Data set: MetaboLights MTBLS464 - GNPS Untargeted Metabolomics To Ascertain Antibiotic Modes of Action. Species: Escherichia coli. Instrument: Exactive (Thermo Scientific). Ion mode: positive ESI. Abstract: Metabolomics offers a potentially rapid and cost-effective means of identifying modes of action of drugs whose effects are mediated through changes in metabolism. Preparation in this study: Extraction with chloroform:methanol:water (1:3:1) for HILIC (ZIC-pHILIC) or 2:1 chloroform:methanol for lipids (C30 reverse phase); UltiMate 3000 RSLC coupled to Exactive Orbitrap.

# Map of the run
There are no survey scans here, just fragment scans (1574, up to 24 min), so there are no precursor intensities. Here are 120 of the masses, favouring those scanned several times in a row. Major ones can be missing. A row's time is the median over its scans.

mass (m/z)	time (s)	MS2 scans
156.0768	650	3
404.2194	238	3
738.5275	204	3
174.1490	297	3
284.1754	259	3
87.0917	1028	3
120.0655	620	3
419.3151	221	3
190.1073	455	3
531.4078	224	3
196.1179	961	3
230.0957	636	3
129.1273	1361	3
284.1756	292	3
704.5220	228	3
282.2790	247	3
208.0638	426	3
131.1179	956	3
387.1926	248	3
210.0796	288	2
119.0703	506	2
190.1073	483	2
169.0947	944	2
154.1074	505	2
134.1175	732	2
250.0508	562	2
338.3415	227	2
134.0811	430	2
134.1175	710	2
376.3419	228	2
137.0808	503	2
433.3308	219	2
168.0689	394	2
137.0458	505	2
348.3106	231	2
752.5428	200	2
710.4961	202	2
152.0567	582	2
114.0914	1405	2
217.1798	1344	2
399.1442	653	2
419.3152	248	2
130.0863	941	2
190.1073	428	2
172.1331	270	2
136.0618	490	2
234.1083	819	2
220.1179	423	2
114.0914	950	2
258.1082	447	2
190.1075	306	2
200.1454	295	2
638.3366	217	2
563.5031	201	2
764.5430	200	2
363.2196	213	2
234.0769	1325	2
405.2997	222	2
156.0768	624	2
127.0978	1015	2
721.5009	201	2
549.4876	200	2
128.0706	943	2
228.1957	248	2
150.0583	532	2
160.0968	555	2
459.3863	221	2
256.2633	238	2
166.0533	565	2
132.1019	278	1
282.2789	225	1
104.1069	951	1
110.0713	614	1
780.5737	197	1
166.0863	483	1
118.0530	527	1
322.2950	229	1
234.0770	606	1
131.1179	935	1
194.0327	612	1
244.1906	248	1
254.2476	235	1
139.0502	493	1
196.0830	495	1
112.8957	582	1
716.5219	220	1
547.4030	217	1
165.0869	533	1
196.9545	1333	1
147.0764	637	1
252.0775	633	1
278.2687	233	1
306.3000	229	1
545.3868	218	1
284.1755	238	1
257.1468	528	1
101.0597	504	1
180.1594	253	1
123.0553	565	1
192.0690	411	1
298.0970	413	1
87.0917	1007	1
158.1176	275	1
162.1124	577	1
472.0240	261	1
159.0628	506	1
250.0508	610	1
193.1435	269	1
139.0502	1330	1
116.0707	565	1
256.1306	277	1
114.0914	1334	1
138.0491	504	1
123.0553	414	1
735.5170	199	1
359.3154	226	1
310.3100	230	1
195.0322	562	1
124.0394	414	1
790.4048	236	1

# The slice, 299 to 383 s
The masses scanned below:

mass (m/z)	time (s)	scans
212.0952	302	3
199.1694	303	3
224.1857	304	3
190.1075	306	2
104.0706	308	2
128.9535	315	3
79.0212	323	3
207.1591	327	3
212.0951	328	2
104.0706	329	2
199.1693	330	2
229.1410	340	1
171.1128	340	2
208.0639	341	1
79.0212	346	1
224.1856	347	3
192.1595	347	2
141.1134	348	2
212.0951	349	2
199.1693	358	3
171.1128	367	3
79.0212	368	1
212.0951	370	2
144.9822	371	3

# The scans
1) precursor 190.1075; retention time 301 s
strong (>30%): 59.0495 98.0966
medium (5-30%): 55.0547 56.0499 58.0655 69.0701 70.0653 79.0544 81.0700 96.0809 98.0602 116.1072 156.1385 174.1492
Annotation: Composition C8H16NO4+; not identified further. Estimated probability 0.99.
Assigned peaks:
- 55.0547: C4H7+
- 56.0499: C3H6N+
- 58.0655: C3H8N+
- 59.0495: C3H7O+
- 69.0701: C5H9+
- 70.0653: C4H8N+
- 79.0544: C6H7+
- 81.0700: C6H9+
- 96.0809: C6H10N+ loss of C2H6O4
- 98.0602: C5H8NO+ loss of C3H8O3
- 98.0966: C6H12N+ loss of C2H4O4
- 116.1072: C6H14NO+ loss of C2H2O3

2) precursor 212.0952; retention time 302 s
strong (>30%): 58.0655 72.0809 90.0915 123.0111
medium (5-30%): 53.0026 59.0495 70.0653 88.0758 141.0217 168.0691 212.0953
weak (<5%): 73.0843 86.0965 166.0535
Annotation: Composition C7H18NO4S+; not identified further. Estimated probability 1.00.
Assigned peaks:
- 53.0026: C3HO+
- 58.0655: C3H8N+
- 59.0495: C3H7O+
- 70.0653: C4H8N+
- 72.0809: C4H10N+
- 86.0965: C5H12N+
- 88.0758: C4H10NO+
- 90.0915: C4H12NO+
- 123.0111: C3H7O3S+ loss of C4H11NO
- 141.0217: C3H9O4S+ loss of C4H9N
- 168.0691: C5H14NO3S+ loss of C2H4O
- 212.0953: C7H18NO4S+ (precursor)

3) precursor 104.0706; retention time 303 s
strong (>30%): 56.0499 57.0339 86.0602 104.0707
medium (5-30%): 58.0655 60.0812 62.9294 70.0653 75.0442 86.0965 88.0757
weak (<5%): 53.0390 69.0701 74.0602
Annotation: Likely 3-aminoisobutanoic acid, CC(CN)C(=O)O or a close isomer (C4H9NO2, [M+H]+). Estimated probability 0.82. Likely class: Carboxylic acids and derivatives.
Chance of each structure for C4H9NO2 [M+H]+:
- 46% 3-aminoisobutanoic acid, CC(CN)C(=O)O
- 54% not listed
Assigned peaks:
- 56.0499: C3H6N+ loss of CH4O2
- 57.0339: C3H5O+ loss of CH5NO
- 58.0655: C3H8N+ loss of CH2O2
- 60.0812: C3H10N+ loss of CO2
- 75.0442: C3H7O2+ loss of CH3N
- 86.0602: C4H8NO+ loss of H2O
- 104.0707: C4H10NO2+ (precursor)

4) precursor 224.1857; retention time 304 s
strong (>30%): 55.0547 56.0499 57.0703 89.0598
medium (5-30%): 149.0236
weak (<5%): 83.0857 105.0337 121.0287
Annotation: Composition C10H26NO4+; not identified further. Estimated probability 1.00. Likely class: Organooxygen compounds.
Assigned peaks:
- 55.0547: C4H7+
- 57.0703: C4H9+
- 89.0598: C4H9O2+

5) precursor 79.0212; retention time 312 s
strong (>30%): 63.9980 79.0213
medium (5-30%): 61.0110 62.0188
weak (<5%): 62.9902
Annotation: Likely Dimethyl sulfoxide, C[S+](C)[O-] or a close isomer (C2H6OS, [M+H]+). Estimated probability 0.78.
Chance of each structure for C2H6OS [M+H]+:
- 39% Dimethyl sulfoxide, C[S+](C)[O-]
- 61% not listed
Assigned peaks:
- 61.0110: C2H5S+ loss of H2O
- 79.0213: C2H7OS+ (precursor)

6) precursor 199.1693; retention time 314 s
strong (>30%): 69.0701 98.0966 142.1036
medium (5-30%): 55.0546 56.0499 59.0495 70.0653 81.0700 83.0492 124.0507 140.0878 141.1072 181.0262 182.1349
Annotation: Likely formula C12H22O2 ([M+H]+, ion C12H23O2+). Much of the strong signal is not assigned to this ion.

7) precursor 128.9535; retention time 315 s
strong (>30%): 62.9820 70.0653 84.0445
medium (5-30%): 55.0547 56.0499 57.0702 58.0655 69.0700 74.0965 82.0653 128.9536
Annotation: No annotation.

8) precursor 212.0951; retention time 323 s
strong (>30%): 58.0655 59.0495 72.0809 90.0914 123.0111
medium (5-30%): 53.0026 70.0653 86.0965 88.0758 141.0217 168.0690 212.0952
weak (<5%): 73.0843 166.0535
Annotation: Composition C7H18NO4S+; not identified further. Estimated probability 1.00.
Assigned peaks:
- 53.0026: C3HO+
- 58.0655: C3H8N+
- 59.0495: C3H7O+
- 70.0653: C4H8N+
- 72.0809: C4H10N+
- 86.0965: C5H12N+
- 88.0758: C4H10NO+
- 90.0914: C4H12NO+
- 123.0111: C3H7O3S+ loss of C4H11NO
- 141.0217: C3H9O4S+ loss of C4H9N
- 168.0690: C5H14NO3S+ loss of C2H4O
- 212.0952: C7H18NO4S+ (precursor)

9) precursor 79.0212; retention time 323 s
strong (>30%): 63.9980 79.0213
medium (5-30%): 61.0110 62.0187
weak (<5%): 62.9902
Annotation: Likely Dimethyl sulfoxide, C[S+](C)[O-] or a close isomer (C2H6OS, [M+H]+). Estimated probability 0.78.
Chance of each structure for C2H6OS [M+H]+:
- 39% Dimethyl sulfoxide, C[S+](C)[O-]
- 61% not listed
Assigned peaks:
- 61.0110: C2H5S+ loss of H2O
- 79.0213: C2H7OS+ (precursor)

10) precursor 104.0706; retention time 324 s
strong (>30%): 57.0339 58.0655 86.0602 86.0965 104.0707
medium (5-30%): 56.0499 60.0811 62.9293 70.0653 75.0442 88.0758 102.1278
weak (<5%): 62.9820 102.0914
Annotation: Likely 3-aminoisobutanoic acid, CC(CN)C(=O)O or a close isomer (C4H9NO2, [M+H]+). Estimated probability 0.82.
Chance of each structure for C4H9NO2 [M+H]+:
- 46% 3-aminoisobutanoic acid, CC(CN)C(=O)O
- 54% not listed
Assigned peaks:
- 56.0499: C3H6N+ loss of CH4O2
- 57.0339: C3H5O+ loss of CH5NO
- 58.0655: C3H8N+ loss of CH2O2
- 60.0811: C3H10N+ loss of CO2
- 75.0442: C3H7O2+ loss of CH3N
- 86.0602: C4H8NO+ loss of H2O
- 104.0707: C4H10NO2+ (precursor)

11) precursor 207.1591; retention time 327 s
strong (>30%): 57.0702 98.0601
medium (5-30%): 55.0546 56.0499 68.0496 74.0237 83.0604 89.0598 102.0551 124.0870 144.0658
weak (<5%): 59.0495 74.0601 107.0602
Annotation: Ion formula probably C10H23O4+. Much of the strong signal is not assigned to this ion.

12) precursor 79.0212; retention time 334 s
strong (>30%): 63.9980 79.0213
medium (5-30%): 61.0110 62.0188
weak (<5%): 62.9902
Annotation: Likely Dimethyl sulfoxide, C[S+](C)[O-] or a close isomer (C2H6OS, [M+H]+). Estimated probability 0.78.
Chance of each structure for C2H6OS [M+H]+:
- 39% Dimethyl sulfoxide, C[S+](C)[O-]
- 61% not listed
Assigned peaks:
- 61.0110: C2H5S+ loss of H2O
- 62.9902: CH3OS+ loss of CH4
- 79.0213: C2H7OS+ (precursor)

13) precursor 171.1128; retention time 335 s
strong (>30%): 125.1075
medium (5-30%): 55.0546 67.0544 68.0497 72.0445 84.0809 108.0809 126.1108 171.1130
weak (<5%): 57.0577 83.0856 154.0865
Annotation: Likely formula C8H14N2O2 ([M+H]+, ion C8H15N2O2+). Estimated probability 0.95. Likely class: Carboxylic acids and derivatives.
Assigned peaks:
- 55.0546: C4H7+
- 67.0544: C5H7+
- 68.0497: C4H6N+
- 72.0445: C3H6NO+ loss of C5H9NO
- 83.0856: C6H11+ loss of C2H4N2O2
- 84.0809: C5H10N+ loss of C3H5NO2
- 108.0809: C7H10N+ loss of CH5NO2
- 125.1075: C7H13N2+ loss of CH2O2
- 171.1130: C8H15N2O2+ (precursor)

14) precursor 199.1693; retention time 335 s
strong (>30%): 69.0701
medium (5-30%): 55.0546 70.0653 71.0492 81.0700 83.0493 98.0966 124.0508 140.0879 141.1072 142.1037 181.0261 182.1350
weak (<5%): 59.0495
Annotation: Likely formula C12H22O2 ([M+H]+, ion C12H23O2+). Estimated probability 0.92.
Assigned peaks:
- 55.0546: C4H7+
- 59.0495: C3H7O+
- 69.0701: C5H9+
- 71.0492: C4H7O+
- 81.0700: C6H9+
- 83.0493: C5H7O+

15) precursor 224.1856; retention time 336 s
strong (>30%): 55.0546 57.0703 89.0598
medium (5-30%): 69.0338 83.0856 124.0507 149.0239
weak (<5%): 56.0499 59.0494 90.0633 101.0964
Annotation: Best structure, with high confidence: Triethylene glycol monobutyl ether, CCCCOCCOCCOCCO (C10H22O4, [M+NH4]+). Estimated probability 0.97. Likely class: Organooxygen compounds.
Chance of each structure for C10H22O4 [M+NH4]+:
- 97% Triethylene glycol monobutyl ether, CCCCOCCOCCOCCO
- 3% not listed
Assigned peaks:
- 55.0546: C4H7+
- 57.0703: C4H9+ from *CCCC
- 69.0338: C4H5O+
- 83.0856: C6H11+
- 89.0598: C4H9O2+ from *CCOCCO

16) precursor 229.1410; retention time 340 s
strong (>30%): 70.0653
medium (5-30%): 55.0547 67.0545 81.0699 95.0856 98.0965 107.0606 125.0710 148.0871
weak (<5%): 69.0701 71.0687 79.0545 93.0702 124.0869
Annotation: By mass alone: 148.0871 C8H10N3+, 107.0606 C6H7N2+, 98.0965 C6H12N+, 70.0653 C4H8N+. Ranked ion formulas (unconfirmed): C8H17N6O2+, score 0.16.

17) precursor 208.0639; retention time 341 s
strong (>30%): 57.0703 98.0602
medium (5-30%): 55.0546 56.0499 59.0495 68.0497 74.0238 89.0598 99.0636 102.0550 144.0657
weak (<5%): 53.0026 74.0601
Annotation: Likely formula C7H13NO4S ([M+H]+, ion C7H14NO4S+). Estimated probability 0.96.
Chance of each structure for C7H13NO4S [M+H]+:
- 12% N-Acetylmethionine sulfoxide, CC(=O)NC(CCS(C)=O)C(=O)O
- 88% not listed
Assigned peaks:
- 55.0546: C4H7+
- 56.0499: C3H6N+
- 57.0703: C4H9+
- 59.0495: C3H7O+
- 68.0497: C4H6N+
- 74.0238: C2H4NO2+
- 74.0601: C3H8NO+
- 89.0598: C4H9O2+
- 98.0602: C5H8NO+
- 102.0550: C4H8NO2+
- 144.0657: C6H10NO3+ loss of CH4OS

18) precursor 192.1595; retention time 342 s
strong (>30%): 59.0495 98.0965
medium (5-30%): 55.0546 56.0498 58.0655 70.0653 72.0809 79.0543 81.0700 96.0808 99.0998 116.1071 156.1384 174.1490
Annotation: Neutral formula C9H21NO3 ([M+H]+); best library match Triisopropanolamine, SMILES CC(O)CN(CC(C)O)CC(C)O.
Assigned peaks:
- 55.0546: C4H7+
- 56.0498: C3H6N+
- 58.0655: C3H8N+
- 59.0495: C3H7O+
- 70.0653: C4H8N+
- 79.0543: C6H7+
- 81.0700: C6H9+
- 96.0808: C6H10N+
- 98.0965: C6H12N+
- 116.1071: C6H14NO+ loss of C3H8O2
- 156.1384: C9H18NO+ loss of 2 H2O
- 174.1490: C9H20NO2+ loss of H2O

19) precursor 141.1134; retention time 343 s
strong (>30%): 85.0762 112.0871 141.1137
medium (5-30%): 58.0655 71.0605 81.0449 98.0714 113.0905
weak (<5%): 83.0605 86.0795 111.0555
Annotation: [M+H]+, C6H12N4, C1N2CN3CN1CN(C2)C3, Methenamine [level 2].
Assigned peaks:
- 58.0655: C3H8N+ loss of C3H5N3
- 71.0605: C3H7N2+ loss of C3H6N2
- 85.0762: C4H9N2+ loss of C2H4N2
- 98.0714: C4H8N3+ loss of C2H5N
- 112.0871: C5H10N3+ loss of CH3N
- 141.1137: C6H13N4+ (precursor)

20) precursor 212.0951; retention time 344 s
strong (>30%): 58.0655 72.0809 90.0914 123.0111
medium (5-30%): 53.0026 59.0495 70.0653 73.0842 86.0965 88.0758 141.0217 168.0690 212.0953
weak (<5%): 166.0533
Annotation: Composition C7H18NO4S+; not identified further. Estimated probability 1.00. Likely class: Organic sulfonic acids and derivatives.
Assigned peaks:
- 53.0026: C3HO+
- 58.0655: C3H8N+
- 59.0495: C3H7O+
- 70.0653: C4H8N+
- 72.0809: C4H10N+
- 86.0965: C5H12N+
- 88.0758: C4H10NO+
- 90.0914: C4H12NO+
- 123.0111: C3H7O3S+ loss of C4H11NO
- 141.0217: C3H9O4S+ loss of C4H9N
- 166.0533: C5H12NO3S+ loss of C2H6O
- 168.0690: C5H14NO3S+ loss of C2H4O
- 212.0953: C7H18NO4S+ (precursor)

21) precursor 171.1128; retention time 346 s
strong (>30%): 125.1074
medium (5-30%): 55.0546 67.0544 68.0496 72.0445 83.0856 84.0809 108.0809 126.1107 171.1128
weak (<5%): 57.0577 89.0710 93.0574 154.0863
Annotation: Likely formula C8H14N2O2 ([M+H]+, ion C8H15N2O2+). Estimated probability 0.96.
Assigned peaks:
- 55.0546: C4H7+
- 67.0544: C5H7+
- 68.0496: C4H6N+
- 72.0445: C3H6NO+ loss of C5H9NO
- 83.0856: C6H11+ loss of C2H4N2O2
- 84.0809: C5H10N+ loss of C3H5NO2
- 108.0809: C7H10N+ loss of CH5NO2
- 125.1074: C7H13N2+ loss of CH2O2
- 171.1128: C8H15N2O2+ (precursor)

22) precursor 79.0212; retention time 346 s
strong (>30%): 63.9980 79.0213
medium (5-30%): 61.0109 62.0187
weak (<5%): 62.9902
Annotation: Likely Dimethyl sulfoxide, C[S+](C)[O-] or a close isomer (C2H6OS, [M+H]+). Estimated probability 0.87.
Chance of each structure for C2H6OS [M+H]+:
- 45% Dimethyl sulfoxide, C[S+](C)[O-]
- 55% not listed
Assigned peaks:
- 61.0109: C2H5S+ loss of H2O
- 79.0213: C2H7OS+ (precursor)

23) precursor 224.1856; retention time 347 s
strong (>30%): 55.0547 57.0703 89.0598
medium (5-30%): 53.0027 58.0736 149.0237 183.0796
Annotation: Best structure, with high confidence: Triethylene glycol monobutyl ether, CCCCOCCOCCOCCO (C10H22O4, [M+NH4]+). Estimated probability 0.98.
Chance of each structure for C10H22O4 [M+NH4]+:
- 98% Triethylene glycol monobutyl ether, CCCCOCCOCCOCCO
- 2% not listed
Assigned peaks:
- 53.0027: C3HO+
- 55.0547: C4H7+
- 57.0703: C4H9+ from *CCCC
- 89.0598: C4H9O2+ from *CCOCCO

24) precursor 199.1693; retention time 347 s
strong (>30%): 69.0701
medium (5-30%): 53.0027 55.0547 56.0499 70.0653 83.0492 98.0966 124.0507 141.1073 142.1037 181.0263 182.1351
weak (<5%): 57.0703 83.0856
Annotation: Likely formula C12H22O2 ([M+H]+, ion C12H23O2+). Estimated probability 0.92.
Assigned peaks:
- 53.0027: C3HO+
- 55.0547: C4H7+
- 57.0703: C4H9+
- 69.0701: C5H9+
- 83.0492: C5H7O+
- 83.0856: C6H11+

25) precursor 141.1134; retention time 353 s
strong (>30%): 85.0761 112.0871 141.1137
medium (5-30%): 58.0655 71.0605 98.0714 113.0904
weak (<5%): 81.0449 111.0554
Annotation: Level 2: Methenamine | C6H12N4 | [M+H]+ | C1N2CN3CN1CN(C2)C3.
Assigned peaks:
- 58.0655: C3H8N+ loss of C3H5N3
- 71.0605: C3H7N2+ loss of C3H6N2
- 85.0761: C4H9N2+ loss of C2H4N2
- 98.0714: C4H8N3+ loss of C2H5N
- 112.0871: C5H10N3+ loss of CH3N
- 141.1137: C6H13N4+ (precursor)

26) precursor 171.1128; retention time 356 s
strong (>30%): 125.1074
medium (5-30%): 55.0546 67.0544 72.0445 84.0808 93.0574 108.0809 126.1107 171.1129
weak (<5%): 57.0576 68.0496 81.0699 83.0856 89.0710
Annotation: Likely formula C8H14N2O2 ([M+H]+, ion C8H15N2O2+). Estimated probability 0.96.
Assigned peaks:
- 55.0546: C4H7+
- 67.0544: C5H7+
- 72.0445: C3H6NO+ loss of C5H9NO
- 81.0699: C6H9+ loss of C2H6N2O2
- 83.0856: C6H11+ loss of C2H4N2O2
- 84.0808: C5H10N+ loss of C3H5NO2
- 108.0809: C7H10N+ loss of CH5NO2
- 125.1074: C7H13N2+ loss of CH2O2
- 171.1129: C8H15N2O2+ (precursor)

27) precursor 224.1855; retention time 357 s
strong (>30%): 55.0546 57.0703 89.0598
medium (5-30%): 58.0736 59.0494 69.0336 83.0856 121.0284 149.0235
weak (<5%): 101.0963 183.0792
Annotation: Best structure, with high confidence: Triethylene glycol monobutyl ether, CCCCOCCOCCOCCO (C10H22O4, [M+NH4]+). Estimated probability 0.98. Likely class: Organooxygen compounds.
Chance of each structure for C10H22O4 [M+NH4]+:
- 98% Triethylene glycol monobutyl ether, CCCCOCCOCCOCCO
- 2% not listed
Assigned peaks:
- 55.0546: C4H7+
- 57.0703: C4H9+ from *CCCC
- 59.0494: C3H7O+
- 69.0336: C4H5O+
- 83.0856: C6H11+
- 89.0598: C4H9O2+ from *CCOCCO
- 101.0963: C6H13O+ from *CCOCCCC

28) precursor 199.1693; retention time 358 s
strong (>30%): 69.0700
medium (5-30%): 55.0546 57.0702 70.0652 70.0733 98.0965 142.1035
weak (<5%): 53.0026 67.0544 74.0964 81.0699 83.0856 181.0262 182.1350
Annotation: Likely formula C12H22O2 ([M+H]+, ion C12H23O2+). Estimated probability 0.92.
Assigned peaks:
- 53.0026: C3HO+
- 55.0546: C4H7+
- 57.0702: C4H9+
- 69.0700: C5H9+
- 83.0856: C6H11+

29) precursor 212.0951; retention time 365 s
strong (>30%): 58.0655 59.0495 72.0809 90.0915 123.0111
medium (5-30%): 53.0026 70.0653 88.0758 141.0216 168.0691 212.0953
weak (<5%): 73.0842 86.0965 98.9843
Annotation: Composition C7H18NO4S+; not identified further. Estimated probability 1.00. Likely class: Organic sulfonic acids and derivatives.
Assigned peaks:
- 53.0026: C3HO+
- 58.0655: C3H8N+
- 59.0495: C3H7O+
- 70.0653: C4H8N+
- 72.0809: C4H10N+
- 86.0965: C5H12N+
- 88.0758: C4H10NO+
- 90.0915: C4H12NO+
- 123.0111: C3H7O3S+ loss of C4H11NO
- 141.0216: C3H9O4S+ loss of C4H9N
- 168.0691: C5H14NO3S+ loss of C2H4O
- 212.0953: C7H18NO4S+ (precursor)

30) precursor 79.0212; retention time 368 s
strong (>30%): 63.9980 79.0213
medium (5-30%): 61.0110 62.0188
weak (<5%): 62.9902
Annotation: Likely Dimethyl sulfoxide, C[S+](C)[O-] or a close isomer (C2H6OS, [M+H]+). Estimated probability 0.87.
Chance of each structure for C2H6OS [M+H]+:
- 45% Dimethyl sulfoxide, C[S+](C)[O-]
- 55% not listed
Assigned peaks:
- 61.0110: C2H5S+ loss of H2O
- 62.9902: CH3OS+ loss of CH4
- 79.0213: C2H7OS+ (precursor)

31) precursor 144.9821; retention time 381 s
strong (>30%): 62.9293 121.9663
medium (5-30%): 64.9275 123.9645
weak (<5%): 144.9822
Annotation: Likely inorganic or metal-containing ion. Estimated probability 0.80.

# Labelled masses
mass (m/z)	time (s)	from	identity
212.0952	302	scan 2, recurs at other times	C7H18NO4S+ (perhaps background, or a peak's tail)
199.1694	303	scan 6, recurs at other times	probably C12H22O2 [M+H]+ (the spectrum may be mixed) (perhaps background, or a peak's tail)
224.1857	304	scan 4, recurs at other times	C10H26NO4+ (perhaps background, or a peak's tail)
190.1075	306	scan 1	C8H16NO4+
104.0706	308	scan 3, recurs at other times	likely 3-aminoisobutanoic acid or an isomer, C4H9NO2 [M+H]+ (perhaps background, or a peak's tail)
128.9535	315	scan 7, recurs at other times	no label (perhaps background, or a peak's tail)
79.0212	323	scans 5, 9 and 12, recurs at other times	likely Dimethyl sulfoxide or an isomer, C2H6OS [M+H]+, usually a lab contaminant (perhaps background, or a peak's tail)
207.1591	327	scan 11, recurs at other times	tentatively C10H23O4+ (the spectrum may be mixed) (perhaps background, or a peak's tail)
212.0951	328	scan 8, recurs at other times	C7H18NO4S+ (perhaps background, or a peak's tail)
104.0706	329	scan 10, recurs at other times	likely 3-aminoisobutanoic acid or an isomer, C4H9NO2 [M+H]+ (perhaps background, or a peak's tail)
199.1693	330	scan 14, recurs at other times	probably C12H22O2 [M+H]+ (perhaps background, or a peak's tail)
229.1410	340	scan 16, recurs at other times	no label (perhaps background, or a peak's tail)
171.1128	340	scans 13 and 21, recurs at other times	probably C8H14N2O2 [M+H]+ (perhaps background, or a peak's tail)
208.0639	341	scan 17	probably C7H13NO4S [M+H]+
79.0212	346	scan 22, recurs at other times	likely Dimethyl sulfoxide or an isomer, C2H6OS [M+H]+, usually a lab contaminant (perhaps background, or a peak's tail)
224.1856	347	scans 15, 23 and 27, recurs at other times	Triethylene glycol monobutyl ether, C10H22O4 [M+NH4]+, usually a lab contaminant (perhaps background, or a peak's tail)
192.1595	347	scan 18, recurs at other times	putatively Triisopropanolamine, C9H21NO3 [M+H]+, usually a lab contaminant (perhaps background, or a peak's tail)
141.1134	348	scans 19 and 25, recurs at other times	putatively Methenamine, C6H12N4 [M+H]+, usually a lab contaminant (perhaps background, or a peak's tail)
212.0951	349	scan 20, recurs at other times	C7H18NO4S+ (perhaps background, or a peak's tail)
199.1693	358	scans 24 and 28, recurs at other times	probably C12H22O2 [M+H]+ (perhaps background, or a peak's tail)
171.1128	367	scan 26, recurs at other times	probably C8H14N2O2 [M+H]+ (perhaps background, or a peak's tail)
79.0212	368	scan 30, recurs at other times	likely Dimethyl sulfoxide or an isomer, C2H6OS [M+H]+, usually a lab contaminant (perhaps background, or a peak's tail)
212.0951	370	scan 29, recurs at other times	C7H18NO4S+ (perhaps background, or a peak's tail)
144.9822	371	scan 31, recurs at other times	probably an inorganic or metal-containing ion (perhaps background, or a peak's tail)